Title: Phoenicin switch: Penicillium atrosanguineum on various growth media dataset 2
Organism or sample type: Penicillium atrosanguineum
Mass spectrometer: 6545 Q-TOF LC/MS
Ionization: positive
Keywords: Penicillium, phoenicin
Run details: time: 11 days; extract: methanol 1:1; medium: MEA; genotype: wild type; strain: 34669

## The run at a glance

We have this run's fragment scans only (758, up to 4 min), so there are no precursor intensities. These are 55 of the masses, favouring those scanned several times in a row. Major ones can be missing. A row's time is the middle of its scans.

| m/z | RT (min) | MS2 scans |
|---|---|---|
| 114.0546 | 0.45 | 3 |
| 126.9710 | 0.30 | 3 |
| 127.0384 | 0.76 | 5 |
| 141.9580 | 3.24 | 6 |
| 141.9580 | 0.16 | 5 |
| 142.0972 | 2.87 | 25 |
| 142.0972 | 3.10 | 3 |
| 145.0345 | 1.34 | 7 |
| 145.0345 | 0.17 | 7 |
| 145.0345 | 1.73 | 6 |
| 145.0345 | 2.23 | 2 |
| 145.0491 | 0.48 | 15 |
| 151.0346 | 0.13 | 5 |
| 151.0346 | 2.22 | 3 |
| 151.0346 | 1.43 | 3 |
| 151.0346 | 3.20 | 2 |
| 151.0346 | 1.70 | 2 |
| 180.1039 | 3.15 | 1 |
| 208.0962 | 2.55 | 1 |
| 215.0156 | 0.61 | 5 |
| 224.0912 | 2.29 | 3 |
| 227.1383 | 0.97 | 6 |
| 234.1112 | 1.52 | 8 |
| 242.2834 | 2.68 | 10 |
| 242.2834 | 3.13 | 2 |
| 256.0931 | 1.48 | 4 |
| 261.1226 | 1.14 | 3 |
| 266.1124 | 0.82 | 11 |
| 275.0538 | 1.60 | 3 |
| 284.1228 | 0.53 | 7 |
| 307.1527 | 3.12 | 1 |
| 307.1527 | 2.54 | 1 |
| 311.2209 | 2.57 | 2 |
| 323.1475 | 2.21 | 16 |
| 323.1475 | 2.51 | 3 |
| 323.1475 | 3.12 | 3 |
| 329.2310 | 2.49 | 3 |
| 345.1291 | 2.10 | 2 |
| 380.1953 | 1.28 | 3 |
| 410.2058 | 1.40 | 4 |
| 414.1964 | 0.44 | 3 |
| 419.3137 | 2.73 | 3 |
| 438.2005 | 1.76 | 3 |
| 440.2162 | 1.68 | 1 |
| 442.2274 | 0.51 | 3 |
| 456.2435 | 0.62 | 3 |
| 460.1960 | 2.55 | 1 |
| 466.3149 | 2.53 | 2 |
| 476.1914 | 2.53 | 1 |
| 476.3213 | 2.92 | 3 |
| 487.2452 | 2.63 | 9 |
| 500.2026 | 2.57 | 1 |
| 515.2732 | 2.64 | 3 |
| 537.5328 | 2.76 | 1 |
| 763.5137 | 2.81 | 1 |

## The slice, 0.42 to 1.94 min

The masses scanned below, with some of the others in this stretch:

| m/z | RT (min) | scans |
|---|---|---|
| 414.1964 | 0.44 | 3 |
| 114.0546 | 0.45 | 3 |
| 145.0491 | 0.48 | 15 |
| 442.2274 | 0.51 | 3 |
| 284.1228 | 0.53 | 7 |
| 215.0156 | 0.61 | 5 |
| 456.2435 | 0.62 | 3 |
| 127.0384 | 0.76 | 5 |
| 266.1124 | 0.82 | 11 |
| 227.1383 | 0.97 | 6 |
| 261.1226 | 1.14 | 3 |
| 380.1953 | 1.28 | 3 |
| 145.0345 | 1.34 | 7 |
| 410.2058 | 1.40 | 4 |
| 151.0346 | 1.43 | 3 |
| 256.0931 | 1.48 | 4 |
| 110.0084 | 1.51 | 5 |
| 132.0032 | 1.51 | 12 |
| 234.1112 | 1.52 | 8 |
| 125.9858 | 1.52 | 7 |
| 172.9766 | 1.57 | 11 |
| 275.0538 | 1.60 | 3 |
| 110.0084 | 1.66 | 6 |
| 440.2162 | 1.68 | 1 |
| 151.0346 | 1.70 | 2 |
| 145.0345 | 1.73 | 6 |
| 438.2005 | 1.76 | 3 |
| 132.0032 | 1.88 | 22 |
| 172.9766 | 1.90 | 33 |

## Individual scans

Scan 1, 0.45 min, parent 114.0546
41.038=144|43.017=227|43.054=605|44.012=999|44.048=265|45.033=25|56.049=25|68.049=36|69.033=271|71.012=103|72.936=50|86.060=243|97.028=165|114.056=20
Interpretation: Level 3: related to the [M+H]+ ion of 2-Pyrrolidinone, OC1=NCCC1, with +CO (+27.9949 Da). Likely C5H7NO2, observed as [M+H]+. The link is tentative.
Annotated peaks:
  114.056 precursor
  97.028 C5H5O2+ (loss of NH3)
  86.060 C4H8NO+ (loss of CO)
  71.012 C3H3O2+ (loss of C2H5N)
  69.033 C4H5O+ (loss of CH3NO)
  68.049 C4H6N+ (loss of CH2O2)
  44.048 C2H6N+ (loss of C3H2O2)
  44.012 CH2NO+ (loss of C4H6O)
  43.054 C3H7+ (loss of C2HNO2)
  43.017 C2H3O+ (loss of C3H5NO)
  41.038 C3H5+ (loss of C2H3NO2)

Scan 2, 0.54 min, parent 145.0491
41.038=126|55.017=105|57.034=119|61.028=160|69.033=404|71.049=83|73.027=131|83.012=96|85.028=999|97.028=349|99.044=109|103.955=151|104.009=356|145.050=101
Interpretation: Ion formula C6H9O4+; adduct and structure open.
Annotated peaks:
  145.050 precursor
  99.044 C5H7O2+ (loss of CH2O2)
  97.028 C5H5O2+ (loss of CH4O2)
  85.028 C4H5O2+ (loss of C2H4O2)
  83.012 C4H3O2+ (loss of C2H6O2)
  73.027 C3H5O2+ (loss of C3H4O2)
  71.049 C4H7O+ (loss of C2H2O3)
  69.033 C4H5O+ (loss of C2H4O3)
  61.028 C2H5O2+ (loss of C4H4O2)
  57.034 C3H5O+ (loss of C3H4O3)
  55.017 C3H3O+ (loss of C3H6O3)
  41.038 C3H5+

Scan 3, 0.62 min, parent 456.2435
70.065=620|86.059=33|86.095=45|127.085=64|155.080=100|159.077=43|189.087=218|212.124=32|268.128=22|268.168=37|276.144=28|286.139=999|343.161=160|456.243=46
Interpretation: Ion C20H34N5O7+, likely [M+H]+ of C20H33N5O7; structure open. Class: Polypeptides.
Annotated peaks:
  456.243 precursor
  286.139 C12H20N3O5+
  189.087 C7H13N2O4+
  159.077 C6H11N2O3+
  155.080 C7H11N2O2+
  127.085 C6H11N2O+
  86.095 C5H12N+
  70.065 C4H8N+

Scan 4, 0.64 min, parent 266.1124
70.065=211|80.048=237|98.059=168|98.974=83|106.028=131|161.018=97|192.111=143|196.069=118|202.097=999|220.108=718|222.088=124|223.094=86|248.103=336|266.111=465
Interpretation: Ion C12H16N3O4+, likely [M+H]+ of C12H15N3O4; structure open. Class: Carboxylic acids and derivatives.
Annotated peaks:
  266.111 precursor
  248.103 C12H14N3O3+ (loss of H2O)
  220.108 C11H14N3O2+ (loss of CH2O2)
  202.097 C11H12N3O+ (loss of CH2O2 + H2O)
  196.069 C8H10N3O3+ (loss of C4H6O)
  192.111 C10H14N3O+ (loss of C2H2O3)
  106.028 C6H4NO+
  98.059 C5H8NO+
  80.048 C5H6N+
  70.065 C4H8N+

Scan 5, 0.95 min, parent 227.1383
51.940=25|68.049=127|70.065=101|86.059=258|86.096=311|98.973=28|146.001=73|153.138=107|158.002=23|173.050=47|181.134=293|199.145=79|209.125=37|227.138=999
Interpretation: Ion C11H19N2O3+, likely [M+H]+ of C11H18N2O3; structure open. Class: Carboxylic acids and derivatives.
Annotated peaks:
  227.138 precursor
  199.145 C10H19N2O2+ (loss of CO)
  181.134 C10H17N2O+ (loss of CH2O2)
  153.138 C9H17N2+ (loss of C2H2O3)
  86.096 C5H12N+
  86.059 C4H8NO+
  70.065 C4H8N+
  68.049 C4H6N+
Ranked candidates for C11H18N2O3 [M+H]+:
  29% CC(C)CC1NC(=O)C2C(O)CCN2C1=O
  15% CC(C)CC1N=C(O)C2CCC(O)N2C1=O
  14% cyclo(L-Leu-L-4-Hyp), CC(C)CC1NC(=O)C2CC(O)CN2C1=O
  5% CCC(C)C1NC(=O)C2C(O)CCN2C1=O
  5% cyclo(2-Hydroxy-Pro-Leu), CC(C)CC1NC(=O)C2(O)CCCN2C1=O
  32% other

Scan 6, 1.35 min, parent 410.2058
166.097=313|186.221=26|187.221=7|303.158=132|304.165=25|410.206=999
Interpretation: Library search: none. Ranked ion formulas (unconfirmed): C23H28N3O4+, score 0.19.

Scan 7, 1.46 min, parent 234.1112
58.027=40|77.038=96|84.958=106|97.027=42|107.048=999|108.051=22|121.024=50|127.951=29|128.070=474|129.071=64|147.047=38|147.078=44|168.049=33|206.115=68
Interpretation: Ion formula C13H16NO3+; adduct and structure open.
Annotated peaks:
  206.115 C12H16NO2+ (loss of CO)
  128.070 C6H10NO2+
  107.048 C7H7O+
  97.027 C5H5O2+
  77.038 C6H5+
  58.027 C2H4NO+

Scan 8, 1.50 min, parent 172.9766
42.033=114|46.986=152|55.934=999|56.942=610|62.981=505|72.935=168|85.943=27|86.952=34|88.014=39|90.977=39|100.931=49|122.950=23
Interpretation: Likely inorganic or metal-containing ion.

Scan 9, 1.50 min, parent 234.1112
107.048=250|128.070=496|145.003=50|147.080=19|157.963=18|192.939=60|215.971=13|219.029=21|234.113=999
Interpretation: Ion C13H16NO3+, likely [M+H]+ of C13H15NO3; structure open.
Annotated peaks:
  234.113 precursor
  128.070 C6H10NO2+
  107.048 C7H7O+

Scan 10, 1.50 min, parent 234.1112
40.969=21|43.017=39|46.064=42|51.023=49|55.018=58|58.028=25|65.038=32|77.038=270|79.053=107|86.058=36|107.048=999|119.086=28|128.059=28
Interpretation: Best ion formula, uncertain: C13H16NO3+. A better scan would help confirm this.
Annotated peaks:
  107.048 C7H7O+
  79.053 C6H7+
  77.038 C6H5+
  55.018 C3H3O+
  51.023 C4H3+
  46.064 C2H8N+

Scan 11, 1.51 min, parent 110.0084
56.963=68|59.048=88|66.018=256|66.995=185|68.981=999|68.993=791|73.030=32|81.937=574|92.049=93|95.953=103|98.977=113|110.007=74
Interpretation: Best ion formula, uncertain: CH4NO5+. Much of the strong signal is not assigned to this ion.

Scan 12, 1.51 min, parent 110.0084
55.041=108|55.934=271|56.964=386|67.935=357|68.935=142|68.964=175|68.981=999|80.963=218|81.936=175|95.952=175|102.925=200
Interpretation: Likely inorganic or metal-containing ion. A better scan would help confirm this.

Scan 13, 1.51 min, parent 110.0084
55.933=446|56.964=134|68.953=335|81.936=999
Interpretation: Likely inorganic or metal-containing ion. A better scan would help confirm this.

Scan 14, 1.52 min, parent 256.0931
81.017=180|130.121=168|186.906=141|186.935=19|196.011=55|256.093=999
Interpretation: Comes out with scan 9, and the two masses fit one molecule, C13H15NO3, as [M+H]+ there and [M+Na]+ here. That would make the ion C13H15NNaO3+.

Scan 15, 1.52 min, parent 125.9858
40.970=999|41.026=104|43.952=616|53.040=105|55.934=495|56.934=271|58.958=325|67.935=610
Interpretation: Likely inorganic or metal-containing ion.

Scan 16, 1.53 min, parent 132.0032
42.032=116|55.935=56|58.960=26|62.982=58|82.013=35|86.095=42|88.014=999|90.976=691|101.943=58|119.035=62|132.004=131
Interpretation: Probably not a sample metabolite as such: salt cluster ion, C3H4NO2Na2+. A better scan would help confirm this.

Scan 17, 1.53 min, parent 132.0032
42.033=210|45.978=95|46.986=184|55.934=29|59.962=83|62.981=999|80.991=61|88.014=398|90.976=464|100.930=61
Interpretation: Likely inorganic or metal-containing ion.

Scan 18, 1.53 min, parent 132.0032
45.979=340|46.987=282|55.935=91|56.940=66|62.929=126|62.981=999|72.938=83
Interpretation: Likely inorganic or metal-containing ion.

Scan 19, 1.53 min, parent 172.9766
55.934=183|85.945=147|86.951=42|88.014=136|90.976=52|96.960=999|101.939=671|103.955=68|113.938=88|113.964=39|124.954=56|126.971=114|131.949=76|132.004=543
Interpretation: Likely inorganic or metal-containing ion.

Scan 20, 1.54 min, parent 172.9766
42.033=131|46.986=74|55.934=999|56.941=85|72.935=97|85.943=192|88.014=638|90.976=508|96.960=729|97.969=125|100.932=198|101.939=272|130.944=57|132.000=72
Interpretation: Likely inorganic or metal-containing ion.

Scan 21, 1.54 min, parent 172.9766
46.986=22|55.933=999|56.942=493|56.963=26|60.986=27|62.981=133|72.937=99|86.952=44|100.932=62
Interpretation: Likely inorganic or metal-containing ion.

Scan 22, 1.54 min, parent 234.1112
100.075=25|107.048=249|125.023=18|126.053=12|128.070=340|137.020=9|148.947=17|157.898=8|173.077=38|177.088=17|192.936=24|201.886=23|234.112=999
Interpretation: Ion C13H16NO3+, likely [M+H]+ of C13H15NO3; structure open.
Annotated peaks:
  234.112 precursor
  128.070 C6H10NO2+
  125.023 C6H5O3+
  107.048 C7H7O+
  100.075 C5H10NO+

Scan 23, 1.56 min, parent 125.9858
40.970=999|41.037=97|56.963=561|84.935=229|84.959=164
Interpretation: Likely inorganic or metal-containing ion. A better scan would help confirm this.

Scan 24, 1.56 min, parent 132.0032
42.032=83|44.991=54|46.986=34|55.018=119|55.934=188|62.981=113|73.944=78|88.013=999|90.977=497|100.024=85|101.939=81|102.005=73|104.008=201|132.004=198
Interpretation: Probably not a sample metabolite as such: salt cluster ion, C3H4NO2Na2+. A better scan would help confirm this.

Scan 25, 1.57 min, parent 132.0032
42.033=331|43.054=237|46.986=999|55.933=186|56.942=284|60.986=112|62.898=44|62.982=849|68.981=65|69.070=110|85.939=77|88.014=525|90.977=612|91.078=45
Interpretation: Likely inorganic or metal-containing ion.

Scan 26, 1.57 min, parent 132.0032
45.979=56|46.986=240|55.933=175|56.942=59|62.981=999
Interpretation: Likely inorganic or metal-containing ion.

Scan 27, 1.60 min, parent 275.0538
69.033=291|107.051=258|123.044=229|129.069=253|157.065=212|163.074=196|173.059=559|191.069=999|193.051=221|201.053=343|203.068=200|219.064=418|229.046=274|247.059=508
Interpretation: Likely metal adduct ion.

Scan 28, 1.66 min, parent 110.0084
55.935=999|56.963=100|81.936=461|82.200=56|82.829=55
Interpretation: Likely inorganic or metal-containing ion. A better scan would help confirm this.

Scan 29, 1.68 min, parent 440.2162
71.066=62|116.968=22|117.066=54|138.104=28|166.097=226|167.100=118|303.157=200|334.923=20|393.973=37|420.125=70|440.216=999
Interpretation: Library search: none. Ranked ion formulas (unconfirmed): C24H30N3O5+, score 0.17.

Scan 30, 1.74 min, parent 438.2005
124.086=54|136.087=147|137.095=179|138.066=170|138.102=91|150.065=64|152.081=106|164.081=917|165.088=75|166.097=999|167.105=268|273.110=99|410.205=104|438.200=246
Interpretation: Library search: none. Ranked ion formulas (unconfirmed): C24H28N3O5+, score 0.18. Losses from the precursor: CO to 410.205.

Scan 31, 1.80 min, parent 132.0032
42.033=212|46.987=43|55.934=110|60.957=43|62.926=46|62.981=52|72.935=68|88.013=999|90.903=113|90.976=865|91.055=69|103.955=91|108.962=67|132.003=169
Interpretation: Likely inorganic or metal-containing ion. A better scan would help confirm this.

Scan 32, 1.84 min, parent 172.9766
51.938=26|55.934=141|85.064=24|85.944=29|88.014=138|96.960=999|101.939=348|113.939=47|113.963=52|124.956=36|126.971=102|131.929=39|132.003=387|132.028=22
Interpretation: Likely inorganic or metal-containing ion.

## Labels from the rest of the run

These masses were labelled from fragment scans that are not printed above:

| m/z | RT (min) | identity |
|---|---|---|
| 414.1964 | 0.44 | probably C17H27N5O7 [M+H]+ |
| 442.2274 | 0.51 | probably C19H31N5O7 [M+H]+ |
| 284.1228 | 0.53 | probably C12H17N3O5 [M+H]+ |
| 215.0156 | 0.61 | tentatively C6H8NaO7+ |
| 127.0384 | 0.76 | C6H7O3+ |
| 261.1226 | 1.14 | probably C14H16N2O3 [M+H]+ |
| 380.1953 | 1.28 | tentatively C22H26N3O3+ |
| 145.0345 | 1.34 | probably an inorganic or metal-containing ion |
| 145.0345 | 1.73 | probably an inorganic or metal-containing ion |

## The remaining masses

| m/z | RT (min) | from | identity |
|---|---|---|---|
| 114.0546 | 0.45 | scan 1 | probably C5H7NO2 [M+H]+ |
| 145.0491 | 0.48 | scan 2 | C6H9O4+ |
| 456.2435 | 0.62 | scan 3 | probably C20H33N5O7 [M+H]+ |
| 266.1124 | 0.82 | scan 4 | probably C12H15N3O4 [M+H]+ |
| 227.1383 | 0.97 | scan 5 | probably C11H18N2O3 [M+H]+ |
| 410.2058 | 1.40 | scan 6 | no label |
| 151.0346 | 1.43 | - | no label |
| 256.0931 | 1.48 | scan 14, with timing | probably [M+Na]+ of the molecule that gives 234.1112 (C13H15NO3) |
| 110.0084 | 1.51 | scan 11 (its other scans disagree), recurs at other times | tentatively CH4NO5+ (the spectrum may be mixed) (perhaps background, or a peak's tail) |
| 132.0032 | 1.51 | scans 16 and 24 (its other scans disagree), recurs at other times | probably a salt cluster ion (perhaps background, or a peak's tail) |
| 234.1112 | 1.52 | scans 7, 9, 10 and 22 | probably C13H15NO3 [M+H]+ |
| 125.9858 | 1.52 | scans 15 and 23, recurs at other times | probably an inorganic or metal-containing ion (perhaps background, or a peak's tail) |
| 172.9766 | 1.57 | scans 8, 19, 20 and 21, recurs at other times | probably an inorganic or metal-containing ion (perhaps background, or a peak's tail) |
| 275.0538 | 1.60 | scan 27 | probably a metal adduct ion |
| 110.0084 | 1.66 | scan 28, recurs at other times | probably an inorganic or metal-containing ion (perhaps background, or a peak's tail) |
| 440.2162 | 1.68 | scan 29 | no label |
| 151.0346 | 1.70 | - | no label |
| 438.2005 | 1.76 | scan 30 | no label |
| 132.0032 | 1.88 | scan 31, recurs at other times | probably an inorganic or metal-containing ion (perhaps background, or a peak's tail) |
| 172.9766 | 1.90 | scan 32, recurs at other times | probably an inorganic or metal-containing ion (perhaps background, or a peak's tail) |

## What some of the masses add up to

- At 1.52 min, 2 masses probably come from one molecule, C13H15NO3: 234.1112 [M+H]+ and 256.0931 [M+Na]+.